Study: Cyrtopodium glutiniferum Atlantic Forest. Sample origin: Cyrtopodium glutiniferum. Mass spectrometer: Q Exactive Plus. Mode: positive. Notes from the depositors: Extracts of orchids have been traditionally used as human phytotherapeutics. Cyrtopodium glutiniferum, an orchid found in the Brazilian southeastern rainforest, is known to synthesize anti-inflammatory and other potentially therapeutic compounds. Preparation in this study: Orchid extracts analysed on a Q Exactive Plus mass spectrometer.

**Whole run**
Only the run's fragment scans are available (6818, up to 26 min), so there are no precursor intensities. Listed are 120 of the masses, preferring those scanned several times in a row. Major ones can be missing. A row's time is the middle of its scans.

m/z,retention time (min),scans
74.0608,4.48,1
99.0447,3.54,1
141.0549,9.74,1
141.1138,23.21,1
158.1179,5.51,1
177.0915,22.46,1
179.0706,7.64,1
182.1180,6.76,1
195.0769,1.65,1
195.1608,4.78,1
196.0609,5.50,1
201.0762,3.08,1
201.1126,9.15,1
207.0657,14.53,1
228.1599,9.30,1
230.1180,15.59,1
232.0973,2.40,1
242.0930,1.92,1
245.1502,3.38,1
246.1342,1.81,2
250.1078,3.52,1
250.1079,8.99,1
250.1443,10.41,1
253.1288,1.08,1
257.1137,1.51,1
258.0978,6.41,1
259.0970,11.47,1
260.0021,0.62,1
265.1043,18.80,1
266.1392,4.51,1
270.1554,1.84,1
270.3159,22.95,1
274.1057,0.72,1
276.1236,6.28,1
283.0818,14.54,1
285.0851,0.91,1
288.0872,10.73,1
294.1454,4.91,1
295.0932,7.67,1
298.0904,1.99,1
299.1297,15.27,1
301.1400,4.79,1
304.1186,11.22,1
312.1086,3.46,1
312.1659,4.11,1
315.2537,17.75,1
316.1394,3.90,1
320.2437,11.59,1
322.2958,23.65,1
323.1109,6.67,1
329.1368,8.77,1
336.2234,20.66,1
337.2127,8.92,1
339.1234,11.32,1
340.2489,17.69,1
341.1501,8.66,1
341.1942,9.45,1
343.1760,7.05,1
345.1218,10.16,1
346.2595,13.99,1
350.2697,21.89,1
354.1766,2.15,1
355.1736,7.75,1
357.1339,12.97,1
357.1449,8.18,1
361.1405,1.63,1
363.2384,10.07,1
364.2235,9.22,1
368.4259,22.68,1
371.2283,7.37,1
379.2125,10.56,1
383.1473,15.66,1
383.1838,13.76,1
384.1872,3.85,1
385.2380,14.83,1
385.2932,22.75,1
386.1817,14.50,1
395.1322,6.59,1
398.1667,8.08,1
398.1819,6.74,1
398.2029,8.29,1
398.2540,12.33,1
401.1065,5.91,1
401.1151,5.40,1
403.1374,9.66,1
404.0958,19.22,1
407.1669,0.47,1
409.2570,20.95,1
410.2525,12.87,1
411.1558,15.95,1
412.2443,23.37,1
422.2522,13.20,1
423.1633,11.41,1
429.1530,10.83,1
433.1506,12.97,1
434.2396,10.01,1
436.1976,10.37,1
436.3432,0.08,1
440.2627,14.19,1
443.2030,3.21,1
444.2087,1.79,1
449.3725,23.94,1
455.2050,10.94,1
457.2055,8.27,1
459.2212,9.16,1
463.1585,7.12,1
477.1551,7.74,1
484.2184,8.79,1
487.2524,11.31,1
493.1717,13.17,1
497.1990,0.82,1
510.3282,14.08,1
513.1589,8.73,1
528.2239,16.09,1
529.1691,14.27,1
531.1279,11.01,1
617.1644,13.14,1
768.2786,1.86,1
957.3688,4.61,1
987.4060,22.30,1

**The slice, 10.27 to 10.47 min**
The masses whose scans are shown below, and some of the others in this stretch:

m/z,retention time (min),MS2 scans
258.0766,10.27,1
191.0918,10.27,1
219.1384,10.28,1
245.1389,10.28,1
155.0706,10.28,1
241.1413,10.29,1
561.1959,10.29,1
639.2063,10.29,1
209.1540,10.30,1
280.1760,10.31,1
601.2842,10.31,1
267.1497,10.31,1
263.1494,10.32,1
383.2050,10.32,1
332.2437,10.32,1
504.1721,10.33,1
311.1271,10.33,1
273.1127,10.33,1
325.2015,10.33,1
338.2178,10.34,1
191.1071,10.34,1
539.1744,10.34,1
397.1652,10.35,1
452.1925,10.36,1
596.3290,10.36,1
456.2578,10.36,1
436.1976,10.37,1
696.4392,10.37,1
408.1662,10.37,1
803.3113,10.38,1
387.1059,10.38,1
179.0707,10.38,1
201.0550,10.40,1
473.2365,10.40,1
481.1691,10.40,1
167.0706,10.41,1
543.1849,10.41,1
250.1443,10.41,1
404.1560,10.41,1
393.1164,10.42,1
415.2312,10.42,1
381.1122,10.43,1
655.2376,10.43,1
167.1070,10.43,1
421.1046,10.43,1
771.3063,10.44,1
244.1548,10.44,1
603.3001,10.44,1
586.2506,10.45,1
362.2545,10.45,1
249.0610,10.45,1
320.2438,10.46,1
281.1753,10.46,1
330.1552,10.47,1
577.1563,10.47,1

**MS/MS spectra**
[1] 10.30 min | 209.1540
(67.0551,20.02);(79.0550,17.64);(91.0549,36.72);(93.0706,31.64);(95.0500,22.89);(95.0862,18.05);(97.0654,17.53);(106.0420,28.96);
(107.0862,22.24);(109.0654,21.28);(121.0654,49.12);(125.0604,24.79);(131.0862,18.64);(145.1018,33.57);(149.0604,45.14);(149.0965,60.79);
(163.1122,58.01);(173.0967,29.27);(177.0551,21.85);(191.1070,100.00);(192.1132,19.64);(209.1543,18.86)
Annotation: Composition C13H21O2+; not identified further.
Annotated peaks:
  67.0551 C5H7+
  79.0550 C6H7+
  91.0549 C7H7+
  93.0706 C7H9+
  95.0500 C6H7O+
  95.0862 C7H11+
  97.0654 C6H9O+
  106.0420 C7H6O+•
  107.0862 C8H11+
  109.0654 C7H9O+
  121.0654 C8H9O+ (loss of C5H12O)
  125.0604 C7H9O2+ (loss of C6H12)
  131.0862 C10H11+
  145.1018 C11H13+
  149.0965 C10H13O+ (loss of C3H8O)
  163.1122 C11H15O+ (loss of C2H6O)
  209.1543 C13H21O2+ precursor

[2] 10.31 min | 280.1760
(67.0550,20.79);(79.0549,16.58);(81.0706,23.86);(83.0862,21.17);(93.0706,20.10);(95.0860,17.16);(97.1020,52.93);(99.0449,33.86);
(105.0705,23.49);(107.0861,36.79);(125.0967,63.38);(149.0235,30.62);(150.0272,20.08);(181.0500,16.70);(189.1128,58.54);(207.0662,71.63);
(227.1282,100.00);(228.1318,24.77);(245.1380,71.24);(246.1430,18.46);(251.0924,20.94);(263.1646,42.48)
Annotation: Tentatively the lipid MG 9:1;O2 (C12H22O6, [M+NH4]+).
Annotated peaks:
  67.0550 C5H7+
  79.0549 C6H7+
  81.0706 C6H9+
  83.0862 C6H11+
  93.0706 C7H9+
  95.0860 C7H11+
  97.1020 C7H13+
  99.0449 C5H7O2+
  105.0705 C8H9+
  107.0861 C8H11+
  125.0967 C8H13O+
  189.1128 C9H17O4+ (loss of C3H9NO2)
  227.1282 C12H19O4+ (loss of 2 H2O + NH3)

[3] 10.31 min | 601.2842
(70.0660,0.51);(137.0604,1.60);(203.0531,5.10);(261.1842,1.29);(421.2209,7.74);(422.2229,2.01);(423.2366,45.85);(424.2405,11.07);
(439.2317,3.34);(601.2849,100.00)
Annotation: C27H46NaO13+; most likely C27H46O13 as [M+Na]+. No structure assigned.
Annotated peaks:
  203.0531 C6H12NaO6+
  421.2209 C21H34NaO7+
  423.2366 C21H36NaO7+
  439.2317 C21H36NaO8+
  601.2849 C27H46NaO13+ precursor

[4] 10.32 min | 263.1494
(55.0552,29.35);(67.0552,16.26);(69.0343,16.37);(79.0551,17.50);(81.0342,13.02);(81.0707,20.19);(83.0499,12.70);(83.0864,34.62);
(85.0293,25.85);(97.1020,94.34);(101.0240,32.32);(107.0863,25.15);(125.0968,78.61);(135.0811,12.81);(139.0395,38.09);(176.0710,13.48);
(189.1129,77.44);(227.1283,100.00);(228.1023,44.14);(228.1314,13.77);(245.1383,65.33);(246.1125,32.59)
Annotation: Elutes with scan 2, and the two masses fit one molecule, C12H22O6, as [M+NH4]+ there and [M+H]+ here. Probably MG 9:1;O2, C12H22O6, as [M+H]+.
Annotated peaks:
  55.0552 C4H7+
  67.0552 C5H7+
  69.0343 C4H5O+
  79.0551 C6H7+
  81.0342 C5H5O+
  81.0707 C6H9+
  83.0499 C5H7O+
  83.0864 C6H11+
  85.0293 C4H5O2+
  97.1020 C7H13+
  101.0240 C4H5O3+
  107.0863 C8H11+
  125.0968 C8H13O+
  135.0811 C9H11O+
  139.0395 C7H7O3+
  189.1129 C9H17O4+ (loss of C3H6O2)
  227.1283 C12H19O4+ (loss of 2 H2O)

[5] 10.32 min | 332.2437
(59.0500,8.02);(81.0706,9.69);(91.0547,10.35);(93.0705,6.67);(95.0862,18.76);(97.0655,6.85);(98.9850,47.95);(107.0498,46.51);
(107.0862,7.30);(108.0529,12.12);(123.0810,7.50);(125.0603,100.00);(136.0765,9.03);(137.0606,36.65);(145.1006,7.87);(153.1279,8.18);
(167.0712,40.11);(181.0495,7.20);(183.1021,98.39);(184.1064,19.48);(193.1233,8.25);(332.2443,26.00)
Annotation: Best ion formula, uncertain: C17H34NO5+. This spectrum alone may not be enough to confirm it.
Annotated peaks:
  59.0500 C3H7O+
  81.0706 C6H9+
  91.0547 C7H7+
  93.0705 C7H9+
  95.0862 C7H11+
  97.0655 C6H9O+
  107.0498 C7H7O+
  107.0862 C8H11+
  123.0810 C8H11O+
  125.0603 C7H9O2+
  137.0606 C8H9O2+
  153.1279 C10H17O+
  167.0712 C9H11O3+
  332.2443 C17H34NO5+ precursor

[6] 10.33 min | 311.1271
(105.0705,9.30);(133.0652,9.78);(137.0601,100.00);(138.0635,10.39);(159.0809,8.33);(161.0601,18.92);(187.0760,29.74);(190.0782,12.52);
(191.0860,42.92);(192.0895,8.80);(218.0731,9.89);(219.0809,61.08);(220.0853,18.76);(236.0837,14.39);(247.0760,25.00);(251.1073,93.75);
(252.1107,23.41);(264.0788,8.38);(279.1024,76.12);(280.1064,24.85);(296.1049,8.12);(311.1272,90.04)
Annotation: Mass differences fit CH4O to 279.1024, C2H4O2 to 251.1073. Low-mass fragments fit 159.0809 C11H11O+, 133.0652 C9H9O+, 105.0705 C8H9+. No formula scored well. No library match.

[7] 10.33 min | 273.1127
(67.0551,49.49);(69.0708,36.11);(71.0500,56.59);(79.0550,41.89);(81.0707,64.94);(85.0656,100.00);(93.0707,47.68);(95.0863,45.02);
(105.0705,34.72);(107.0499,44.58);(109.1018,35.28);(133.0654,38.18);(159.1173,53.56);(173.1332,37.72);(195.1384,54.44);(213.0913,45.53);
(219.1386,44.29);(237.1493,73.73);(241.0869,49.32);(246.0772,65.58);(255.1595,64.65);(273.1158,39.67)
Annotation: C16H17O4+; most likely C16H16O4 as [M+H]+. No structure assigned.
Annotated peaks:
  67.0551 C5H7+
  69.0708 C5H9+
  71.0500 C4H7O+
  79.0550 C6H7+
  81.0707 C6H9+
  85.0656 C5H9O+
  93.0707 C7H9+
  95.0863 C7H11+
  105.0705 C8H9+
  107.0499 C7H7O+
  109.1018 C8H13+
  133.0654 C9H9O+
  159.1173 C12H15+
  173.1332 C13H17+ (loss of C3O4)
  213.0913 C14H13O2+ (loss of C2H4O2)
  241.0869 C15H13O3+ (loss of CH4O)
  273.1158 C16H17O4+ precursor

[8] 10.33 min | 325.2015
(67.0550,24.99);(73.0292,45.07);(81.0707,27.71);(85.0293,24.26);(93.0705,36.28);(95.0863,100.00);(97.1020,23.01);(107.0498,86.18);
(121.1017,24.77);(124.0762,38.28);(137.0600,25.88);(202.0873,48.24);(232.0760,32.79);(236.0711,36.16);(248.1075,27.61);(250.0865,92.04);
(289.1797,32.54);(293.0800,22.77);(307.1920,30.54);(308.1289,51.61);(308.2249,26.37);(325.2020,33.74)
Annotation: Mass differences fit H2O to 307.1920. Low-mass fragments fit 124.0762 C7H10NO+, 121.1017 C9H13+, 107.0498 C7H7O+, 97.1020 C7H13+, 95.0863 C7H11+, 93.0705 C7H9+, 85.0293 C4H5O2+, 81.0707 C6H9+, 73.0292 C3H5O2+, 67.0550 C5H7+. No formula scored well. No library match.

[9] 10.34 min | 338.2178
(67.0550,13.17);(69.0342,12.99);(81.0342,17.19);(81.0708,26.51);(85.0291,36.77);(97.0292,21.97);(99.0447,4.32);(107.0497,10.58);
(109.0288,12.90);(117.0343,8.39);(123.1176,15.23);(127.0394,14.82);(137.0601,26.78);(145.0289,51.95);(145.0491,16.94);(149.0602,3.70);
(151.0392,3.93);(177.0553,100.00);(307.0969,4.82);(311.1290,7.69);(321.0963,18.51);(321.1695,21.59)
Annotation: C15H32NO7+; most likely C15H28O7 as [M+NH4]+. No structure assigned.
Annotated peaks:
  67.0550 C5H7+
  69.0342 C4H5O+
  81.0342 C5H5O+
  81.0708 C6H9+
  85.0291 C4H5O2+
  97.0292 C5H5O2+
  99.0447 C5H7O2+
  107.0497 C7H7O+
  109.0288 C6H5O2+
  117.0343 C8H5O+
  123.1176 C9H15+
  127.0394 C6H7O3+
  137.0601 C8H9O2+
  145.0289 C9H5O2+
  177.0553 C10H9O3+

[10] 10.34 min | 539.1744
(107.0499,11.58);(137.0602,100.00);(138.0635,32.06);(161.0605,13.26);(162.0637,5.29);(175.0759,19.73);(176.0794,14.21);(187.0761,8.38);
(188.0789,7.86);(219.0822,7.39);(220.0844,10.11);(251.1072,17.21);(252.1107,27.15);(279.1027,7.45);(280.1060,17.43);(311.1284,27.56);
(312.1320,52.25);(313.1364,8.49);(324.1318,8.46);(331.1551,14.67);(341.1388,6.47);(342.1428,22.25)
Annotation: Low-mass fragments fit 107.0499 C7H7O+. No formula scored well. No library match.

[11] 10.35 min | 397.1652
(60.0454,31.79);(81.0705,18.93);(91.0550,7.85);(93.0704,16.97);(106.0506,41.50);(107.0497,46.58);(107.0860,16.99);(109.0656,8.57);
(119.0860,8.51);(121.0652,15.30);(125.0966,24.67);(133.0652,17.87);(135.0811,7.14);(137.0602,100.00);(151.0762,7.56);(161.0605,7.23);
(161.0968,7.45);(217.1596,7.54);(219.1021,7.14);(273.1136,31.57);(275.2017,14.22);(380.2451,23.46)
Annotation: C23H25O6+; most likely C23H24O6 as [M+H]+. No structure assigned.
Annotated peaks:
  81.0705 C6H9+
  91.0550 C7H7+
  93.0704 C7H9+
  107.0497 C7H7O+
  107.0860 C8H11+
  109.0656 C7H9O+
  119.0860 C9H11+
  121.0652 C8H9O+
  125.0966 C8H13O+
  133.0652 C9H9O+
  135.0811 C9H11O+
  137.0602 C8H9O2+
  151.0762 C9H11O2+
  161.0605 C10H9O2+
  161.0968 C11H13O+
  217.1596 C15H21O+
  219.1021 C13H15O3+
  273.1136 C16H17O4+

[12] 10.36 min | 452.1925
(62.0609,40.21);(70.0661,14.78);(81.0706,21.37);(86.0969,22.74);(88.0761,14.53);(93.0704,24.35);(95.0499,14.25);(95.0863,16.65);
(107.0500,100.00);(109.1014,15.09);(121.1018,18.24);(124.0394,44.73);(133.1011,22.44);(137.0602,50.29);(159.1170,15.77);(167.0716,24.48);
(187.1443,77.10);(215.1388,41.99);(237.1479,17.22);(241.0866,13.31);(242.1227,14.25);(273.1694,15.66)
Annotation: Best ion formula, uncertain: C22H30NO9+. A better scan would help confirm this.
Annotated peaks:
  81.0706 C6H9+
  93.0704 C7H9+
  95.0499 C6H7O+
  95.0863 C7H11+
  107.0500 C7H7O+
  109.1014 C8H13+
  121.1018 C9H13+
  133.1011 C10H13+
  137.0602 C8H9O2+
  159.1170 C12H15+
  167.0716 C9H11O3+
  241.0866 C15H13O3+

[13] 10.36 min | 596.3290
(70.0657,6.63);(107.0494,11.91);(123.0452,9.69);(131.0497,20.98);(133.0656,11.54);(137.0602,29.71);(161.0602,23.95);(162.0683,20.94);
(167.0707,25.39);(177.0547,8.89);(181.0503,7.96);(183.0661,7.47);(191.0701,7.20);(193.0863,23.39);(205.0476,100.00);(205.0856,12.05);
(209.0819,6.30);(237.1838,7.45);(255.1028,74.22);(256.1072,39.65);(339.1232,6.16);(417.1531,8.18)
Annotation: Comes out with scan 3, and together they fit one molecule, C27H46O13, as [M+Na]+ there and [M+NH4]+ here. The ion is then C27H50NO13+.
Annotated peaks:
  107.0494 C7H7O+
  123.0452 C7H7O2+
  131.0497 C9H7O+
  133.0656 C9H9O+
  137.0602 C8H9O2+
  161.0602 C10H9O2+
  162.0683 C10H10O2+•
  167.0707 C9H11O3+
  177.0547 C10H9O3+
  181.0503 C9H9O4+
  183.0661 C9H11O4+
  193.0863 C11H13O3+
  209.0819 C11H13O4+
  255.1028 C16H15O3+

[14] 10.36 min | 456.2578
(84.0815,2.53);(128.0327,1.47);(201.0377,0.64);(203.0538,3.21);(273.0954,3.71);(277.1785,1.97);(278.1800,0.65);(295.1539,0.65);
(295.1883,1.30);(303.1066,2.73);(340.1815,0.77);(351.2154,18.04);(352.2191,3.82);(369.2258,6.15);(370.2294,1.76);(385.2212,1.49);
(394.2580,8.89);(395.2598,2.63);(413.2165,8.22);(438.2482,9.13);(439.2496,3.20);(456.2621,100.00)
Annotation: Mass differences fit H2O to 438.2482. Formula candidates: C21H39NNaO8+, score 0.89. Top candidate: [M+Na]+ of C21H39NO8. Assuming C21H39NNaO8+: assigned ions: 438.2482 C21H37NNaO7+, 413.2165 C19H34NaO8+, 394.2580 C20H37NNaO5+, 385.2212 C18H34NaO7+, 369.2258 C18H34NaO6+, 351.2154 C18H32NaO5+, 303.1066 C11H20NaO8+, 277.1785 C15H26NaO3+, 273.0954 C10H18NaO7+, 203.0538 C6H12NaO6+, 128.0327 C3H7NNaO3+, 84.0815 C5H10N+. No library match.

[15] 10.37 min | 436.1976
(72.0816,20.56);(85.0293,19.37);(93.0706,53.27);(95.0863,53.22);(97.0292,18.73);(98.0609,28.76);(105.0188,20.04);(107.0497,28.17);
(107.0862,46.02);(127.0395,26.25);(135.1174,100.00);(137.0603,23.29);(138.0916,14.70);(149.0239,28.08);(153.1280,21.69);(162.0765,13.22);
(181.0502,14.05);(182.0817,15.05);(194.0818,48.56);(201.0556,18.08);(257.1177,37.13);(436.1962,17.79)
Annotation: Composition C22H30NO8+; not identified further. A better scan would help confirm this.
Annotated peaks:
  85.0293 C4H5O2+
  93.0706 C7H9+
  95.0863 C7H11+
  97.0292 C5H5O2+
  105.0188 C3H5O4+
  107.0497 C7H7O+
  107.0862 C8H11+
  127.0395 C6H7O3+
  135.1174 C10H15+
  137.0603 C8H9O2+
  149.0239 C8H5O3+
  153.1280 C10H17O+
  162.0765 C6H12NO4+
  181.0502 C9H9O4+
  182.0817 C9H12NO3+
  194.0818 C10H12NO3+
  201.0556 C12H9O3+
  257.1177 C16H17O3+
  436.1962 C22H30NO8+ precursor

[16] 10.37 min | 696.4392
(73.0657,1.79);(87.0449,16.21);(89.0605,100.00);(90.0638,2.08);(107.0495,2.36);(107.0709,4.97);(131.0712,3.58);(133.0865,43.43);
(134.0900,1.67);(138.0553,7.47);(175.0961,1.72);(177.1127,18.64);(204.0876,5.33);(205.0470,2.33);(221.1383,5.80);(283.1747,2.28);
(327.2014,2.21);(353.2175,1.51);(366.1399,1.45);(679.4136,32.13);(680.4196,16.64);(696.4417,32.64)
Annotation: [M+NH4]+ of C30H62O16, probably HO-PEG15-OH, OCCOCCOCCOCCOCCOCCOCCOCCOCCOCCOCCOCCOCCOCCOCCO.
Structure candidates for C30H62O16 [M+NH4]+, most likely first:
  HO-PEG15-OH, OCCOCCOCCOCCOCCOCCOCCOCCOCCOCCOCCOCCOCCOCCOCCO, p=0.75
  something else, p=0.25
Annotated peaks:
  87.0449 C4H7O2+
  89.0605 C4H9O2+ (*CCOCCO)
  107.0709 C4H11O3+ (*OCCOCCO)
  133.0865 C6H13O3+ (*CCOCCOCCO)
  177.1127 C8H17O4+ (*CCOCCOCCOCCO)
  204.0876 C8H14NO5+
  679.4136 C30H63O16+ (loss of NH3)
  696.4417 C30H66NO16+ precursor

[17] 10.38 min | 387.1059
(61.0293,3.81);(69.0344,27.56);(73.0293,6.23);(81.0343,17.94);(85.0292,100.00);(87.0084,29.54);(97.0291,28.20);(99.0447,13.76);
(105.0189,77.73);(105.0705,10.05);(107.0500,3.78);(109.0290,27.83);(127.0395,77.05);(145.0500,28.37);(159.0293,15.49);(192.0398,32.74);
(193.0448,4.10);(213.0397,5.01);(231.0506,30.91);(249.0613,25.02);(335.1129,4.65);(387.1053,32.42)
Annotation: Best ion formula, uncertain: C18H20NaO8+.
Annotated peaks:
  69.0344 C4H5O+
  73.0293 C3H5O2+
  81.0343 C5H5O+
  85.0292 C4H5O2+
  87.0084 C3H3O3+
  97.0291 C5H5O2+
  99.0447 C5H7O2+
  105.0189 C3H5O4+
  105.0705 C8H9+
  109.0290 C6H5O2+
  127.0395 C6H7O3+
  145.0500 C6H9O4+
  159.0293 C6H7O5+
  192.0398 C8H9NaO4+•
  213.0397 C9H9O6+
  231.0506 C9H11O7+
  249.0613 C9H13O8+
  387.1053 C18H20NaO8+ precursor

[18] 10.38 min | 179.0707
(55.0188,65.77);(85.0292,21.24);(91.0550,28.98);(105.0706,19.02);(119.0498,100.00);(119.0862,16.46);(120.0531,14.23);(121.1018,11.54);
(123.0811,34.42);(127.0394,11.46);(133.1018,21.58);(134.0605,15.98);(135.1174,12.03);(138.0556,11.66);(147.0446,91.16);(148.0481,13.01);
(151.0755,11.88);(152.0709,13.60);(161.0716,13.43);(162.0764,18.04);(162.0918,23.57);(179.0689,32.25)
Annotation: C10H11O3+; most likely C10H10O3 as [M+H]+. No structure assigned.
Annotated peaks:
  55.0188 C3H3O+
  85.0292 C4H5O2+ (loss of C6H6O)
  91.0550 C7H7+ (loss of C3H4O3)
  105.0706 C8H9+ (loss of C2H2O3)
  119.0498 C8H7O+ (loss of C2H4O2)
  123.0811 C8H11O+ (loss of C2O2)
  127.0394 C6H7O3+ (loss of C4H4)
  147.0446 C9H7O2+ (loss of CH4O)
  151.0755 C9H11O2+ (loss of CO)

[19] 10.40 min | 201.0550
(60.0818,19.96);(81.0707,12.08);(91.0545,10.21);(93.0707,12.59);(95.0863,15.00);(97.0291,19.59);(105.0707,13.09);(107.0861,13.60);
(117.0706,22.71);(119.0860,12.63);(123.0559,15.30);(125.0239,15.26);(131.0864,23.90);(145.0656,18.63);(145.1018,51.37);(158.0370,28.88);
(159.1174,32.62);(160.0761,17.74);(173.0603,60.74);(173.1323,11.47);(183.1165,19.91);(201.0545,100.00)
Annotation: Mass differences fit CO to 173.0603. Low-mass fragments fit 123.0559 C6H7N2O+, 93.0707 C7H9+, 91.0545 C7H7+, 81.0707 C6H9+. Often a marker: 91.0545 (benzyl or tropylium); isomers are possible. No formula scored well. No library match.

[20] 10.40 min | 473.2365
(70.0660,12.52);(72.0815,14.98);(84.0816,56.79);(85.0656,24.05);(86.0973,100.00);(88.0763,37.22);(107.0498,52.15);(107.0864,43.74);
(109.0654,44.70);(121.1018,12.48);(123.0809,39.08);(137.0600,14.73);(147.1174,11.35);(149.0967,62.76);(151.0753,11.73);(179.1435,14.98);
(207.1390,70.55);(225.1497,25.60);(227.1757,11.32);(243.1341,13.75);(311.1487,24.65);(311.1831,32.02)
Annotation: Low-mass fragments fit 149.0967 C10H13O+, 147.1174 C11H15+, 123.0809 C8H11O+, 121.1018 C9H13+, 109.0654 C7H9O+, 107.0864 C8H11+, 107.0498 C7H7O+, 88.0763 C4H10NO+, 86.0973 C5H12N+, 85.0656 C5H9O+, 84.0816 C5H10N+, 72.0815 C4H10N+. Often a marker: 86.0973 (leucine or isoleucine immonium), 84.0816 (lysine or pipecolate immonium); isomers are possible. No formula scored well. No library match.

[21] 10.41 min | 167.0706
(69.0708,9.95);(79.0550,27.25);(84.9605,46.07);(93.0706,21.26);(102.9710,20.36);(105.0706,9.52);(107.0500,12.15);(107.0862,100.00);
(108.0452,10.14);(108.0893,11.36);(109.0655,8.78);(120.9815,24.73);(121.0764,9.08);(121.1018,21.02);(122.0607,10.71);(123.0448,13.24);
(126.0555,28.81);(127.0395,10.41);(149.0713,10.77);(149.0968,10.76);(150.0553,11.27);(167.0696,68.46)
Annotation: Mass differences fit C2H4O2 to 107.0500, C2H2O3 to 93.0706. Low-mass fragments fit 127.0395 C6H7O3+, 126.0555 C6H8NO2+, 123.0448 C7H7O2+, 122.0607 C7H8NO+, 121.0764 C7H9N2+, 109.0655 C7H9O+, 108.0452 C6H6NO+, 107.0862 C8H11+, 107.0500 C7H7O+, 105.0706 C8H9+, 93.0706 C7H9+, 79.0550 C6H7+. No formula scored well. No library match.

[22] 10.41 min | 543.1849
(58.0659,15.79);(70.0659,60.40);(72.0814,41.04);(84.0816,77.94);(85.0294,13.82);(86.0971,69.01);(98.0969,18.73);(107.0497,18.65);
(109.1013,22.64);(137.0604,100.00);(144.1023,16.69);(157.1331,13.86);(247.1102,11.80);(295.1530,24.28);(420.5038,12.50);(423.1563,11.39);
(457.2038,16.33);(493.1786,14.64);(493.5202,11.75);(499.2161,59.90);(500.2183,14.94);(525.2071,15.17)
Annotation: Low-mass fragments fit 144.1023 C7H14NO2+, 137.0604 C8H9O2+, 109.1013 C8H13+, 107.0497 C7H7O+, 98.0969 C6H12N+, 86.0971 C5H12N+, 84.0816 C5H10N+, 72.0814 C4H10N+, 70.0659 C4H8N+, 58.0659 C3H8N+. Often a marker: 86.0971 (leucine or isoleucine immonium), 84.0816 (lysine or pipecolate immonium), 70.0659 (proline immonium); isomers are possible. No formula scored well. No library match.

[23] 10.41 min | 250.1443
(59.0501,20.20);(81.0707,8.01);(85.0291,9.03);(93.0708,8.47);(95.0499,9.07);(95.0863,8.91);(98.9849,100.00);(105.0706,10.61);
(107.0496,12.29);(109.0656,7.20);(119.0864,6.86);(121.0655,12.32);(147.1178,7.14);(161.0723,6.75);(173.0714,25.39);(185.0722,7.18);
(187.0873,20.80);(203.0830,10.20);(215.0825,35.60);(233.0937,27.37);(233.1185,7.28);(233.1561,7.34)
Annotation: Composition C14H20NO3+; not identified further. Much of the strong signal is not assigned to this ion.

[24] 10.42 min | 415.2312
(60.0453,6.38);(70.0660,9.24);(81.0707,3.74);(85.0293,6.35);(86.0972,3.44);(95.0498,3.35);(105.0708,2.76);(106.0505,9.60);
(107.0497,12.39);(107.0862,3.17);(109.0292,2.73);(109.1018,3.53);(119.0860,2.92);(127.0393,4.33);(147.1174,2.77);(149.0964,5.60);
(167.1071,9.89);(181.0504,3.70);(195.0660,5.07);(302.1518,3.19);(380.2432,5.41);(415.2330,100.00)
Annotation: Low-mass fragments fit 147.1174 C11H15+, 127.0393 C6H7O3+, 119.0860 C9H11+, 109.1018 C8H13+, 109.0292 C6H5O2+, 107.0862 C8H11+, 107.0497 C7H7O+, 106.0505 C3H8NO3+, 105.0708 C8H9+, 95.0498 C6H7O+, 86.0972 C5H12N+, 85.0293 C4H5O2+, 81.0707 C6H9+. Often a marker: 86.0972 (leucine or isoleucine immonium); isomers are possible. No formula scored well. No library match.

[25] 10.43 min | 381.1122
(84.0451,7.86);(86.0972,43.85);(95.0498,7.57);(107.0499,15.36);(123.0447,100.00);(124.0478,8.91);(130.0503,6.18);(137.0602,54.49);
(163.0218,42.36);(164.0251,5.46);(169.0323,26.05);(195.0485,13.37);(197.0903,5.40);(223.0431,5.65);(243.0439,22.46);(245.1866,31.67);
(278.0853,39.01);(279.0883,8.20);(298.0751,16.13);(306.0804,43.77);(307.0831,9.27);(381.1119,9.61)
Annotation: Best ion formula, uncertain: C17H21N2O6S+.
Annotated peaks:
  84.0451 C4H6NO+
  86.0972 C5H12N+
  95.0498 C6H7O+
  107.0499 C7H7O+
  123.0447 C7H7O2+
  130.0503 C5H8NO3+
  137.0602 C8H9O2+
  163.0218 C9H7OS+
  169.0323 C8H9O2S+
  195.0485 C10H11O2S+
  223.0431 C11H11O3S+
  243.0439 C9H11N2O4S+
  278.0853 C14H16NO3S+
  298.0751 C13H16NO5S+ (loss of C4H5NO)
  306.0804 C15H16NO4S+ (loss of C2H5NO2)
  381.1119 C17H21N2O6S+ precursor

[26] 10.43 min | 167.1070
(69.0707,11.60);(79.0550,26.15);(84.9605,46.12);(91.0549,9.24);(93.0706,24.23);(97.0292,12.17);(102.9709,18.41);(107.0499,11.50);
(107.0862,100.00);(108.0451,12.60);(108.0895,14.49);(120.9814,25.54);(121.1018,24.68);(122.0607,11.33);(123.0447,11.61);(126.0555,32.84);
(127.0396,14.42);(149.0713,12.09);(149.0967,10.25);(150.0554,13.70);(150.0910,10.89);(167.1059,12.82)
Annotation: C10H15O2+; most likely C10H14O2 as [M+H]+. No structure assigned.
Annotated peaks:
  69.0707 C5H9+ (loss of C5H6O2)
  79.0550 C6H7+ (loss of C4H8O2)
  91.0549 C7H7+ (loss of C3H8O2)
  93.0706 C7H9+ (loss of C3H6O2)
  97.0292 C5H5O2+ (loss of C5H10)
  107.0499 C7H7O+ (loss of C3H8O)
  107.0862 C8H11+ (loss of C2H4O2)
  121.1018 C9H13+ (loss of CH2O2)
  123.0447 C7H7O2+ (loss of C3H8)
  149.0967 C10H13O+ (loss of H2O)
  167.1059 C10H15O2+ precursor

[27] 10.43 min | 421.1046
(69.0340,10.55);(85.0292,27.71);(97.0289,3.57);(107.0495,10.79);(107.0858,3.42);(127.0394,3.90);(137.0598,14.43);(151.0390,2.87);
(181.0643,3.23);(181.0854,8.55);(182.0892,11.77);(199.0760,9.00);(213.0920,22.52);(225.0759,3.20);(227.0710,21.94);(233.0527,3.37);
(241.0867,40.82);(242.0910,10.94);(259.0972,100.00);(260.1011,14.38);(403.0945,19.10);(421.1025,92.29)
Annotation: Mass differences fit H2O to 403.0945. Low-mass fragments fit 107.0495 C7H7O+, 85.0292 C4H5O2+, 69.0340 C4H5O+. Formula candidates: C14H23N4O7P2+, score 0.12. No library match.

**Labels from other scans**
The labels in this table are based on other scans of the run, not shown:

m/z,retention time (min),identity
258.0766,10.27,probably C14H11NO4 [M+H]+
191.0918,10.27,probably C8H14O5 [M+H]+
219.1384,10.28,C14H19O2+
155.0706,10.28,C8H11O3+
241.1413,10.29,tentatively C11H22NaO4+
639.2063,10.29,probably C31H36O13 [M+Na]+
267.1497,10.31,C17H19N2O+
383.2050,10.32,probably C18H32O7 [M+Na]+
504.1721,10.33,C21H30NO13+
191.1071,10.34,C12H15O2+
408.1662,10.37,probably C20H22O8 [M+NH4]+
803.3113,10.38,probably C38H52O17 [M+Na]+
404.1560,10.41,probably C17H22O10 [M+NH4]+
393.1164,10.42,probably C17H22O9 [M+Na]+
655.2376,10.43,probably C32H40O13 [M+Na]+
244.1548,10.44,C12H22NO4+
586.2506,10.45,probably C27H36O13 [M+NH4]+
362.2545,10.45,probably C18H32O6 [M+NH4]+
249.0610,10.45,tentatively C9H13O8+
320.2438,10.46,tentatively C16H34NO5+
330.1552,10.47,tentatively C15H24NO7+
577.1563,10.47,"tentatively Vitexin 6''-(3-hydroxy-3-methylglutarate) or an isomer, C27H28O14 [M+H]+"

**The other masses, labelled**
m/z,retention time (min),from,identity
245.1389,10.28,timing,probably [M+H-H2O]+ of the molecule that gives 263.1494 (likely MG 9:1;O2)
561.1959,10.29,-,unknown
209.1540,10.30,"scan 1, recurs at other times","C13H21O2+ (perhaps background, or a peak's tail)"
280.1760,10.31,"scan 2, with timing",probably [M+NH4]+ of the molecule that gives 263.1494 (likely MG 9:1;O2)
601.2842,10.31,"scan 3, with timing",probably [M+Na]+ of the molecule that gives 596.3290 (C27H46O13)
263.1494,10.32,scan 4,"likely MG 9:1;O2, C12H22O6 [M+H]+"
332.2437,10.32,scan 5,tentatively C17H34NO5+
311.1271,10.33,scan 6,unknown
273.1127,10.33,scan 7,probably C16H16O4 [M+H]+
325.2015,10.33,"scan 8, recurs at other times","unknown (perhaps background, or a peak's tail)"
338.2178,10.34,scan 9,probably C15H28O7 [M+NH4]+
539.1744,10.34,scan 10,unknown
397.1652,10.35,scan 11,probably C23H24O6 [M+H]+
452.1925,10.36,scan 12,tentatively C22H30NO9+
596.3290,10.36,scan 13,probably C27H46O13 [M+NH4]+
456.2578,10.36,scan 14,unknown
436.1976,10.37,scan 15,probably C22H30NO8+
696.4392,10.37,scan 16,"likely HO-PEG15-OH, C30H62O16 [M+NH4]+, usually a lab contaminant"
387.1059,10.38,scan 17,tentatively C18H20NaO8+
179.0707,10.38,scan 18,probably C10H10O3 [M+H]+
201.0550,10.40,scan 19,unknown
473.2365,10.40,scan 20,unknown
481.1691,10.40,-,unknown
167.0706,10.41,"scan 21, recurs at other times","unknown (perhaps background, or a peak's tail)"
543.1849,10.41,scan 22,unknown
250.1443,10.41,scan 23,probably C14H20NO3+ (the spectrum may be mixed)
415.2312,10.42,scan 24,unknown
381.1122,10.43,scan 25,tentatively C17H21N2O6S+
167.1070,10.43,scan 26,probably C10H14O2 [M+H]+
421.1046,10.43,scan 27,unknown
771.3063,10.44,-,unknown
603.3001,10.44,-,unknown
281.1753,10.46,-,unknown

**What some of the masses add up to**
- At 10.32 min, 3 masses probably come from one molecule, likely MG 9:1;O2 (C12H22O6): 263.1494 [M+H]+, 280.1760 [M+NH4]+ and 245.1389 [M+H-H2O]+.
- At 10.36 min, 2 masses probably come from one molecule, C27H46O13: 596.3290 [M+NH4]+ and 601.2842 [M+Na]+.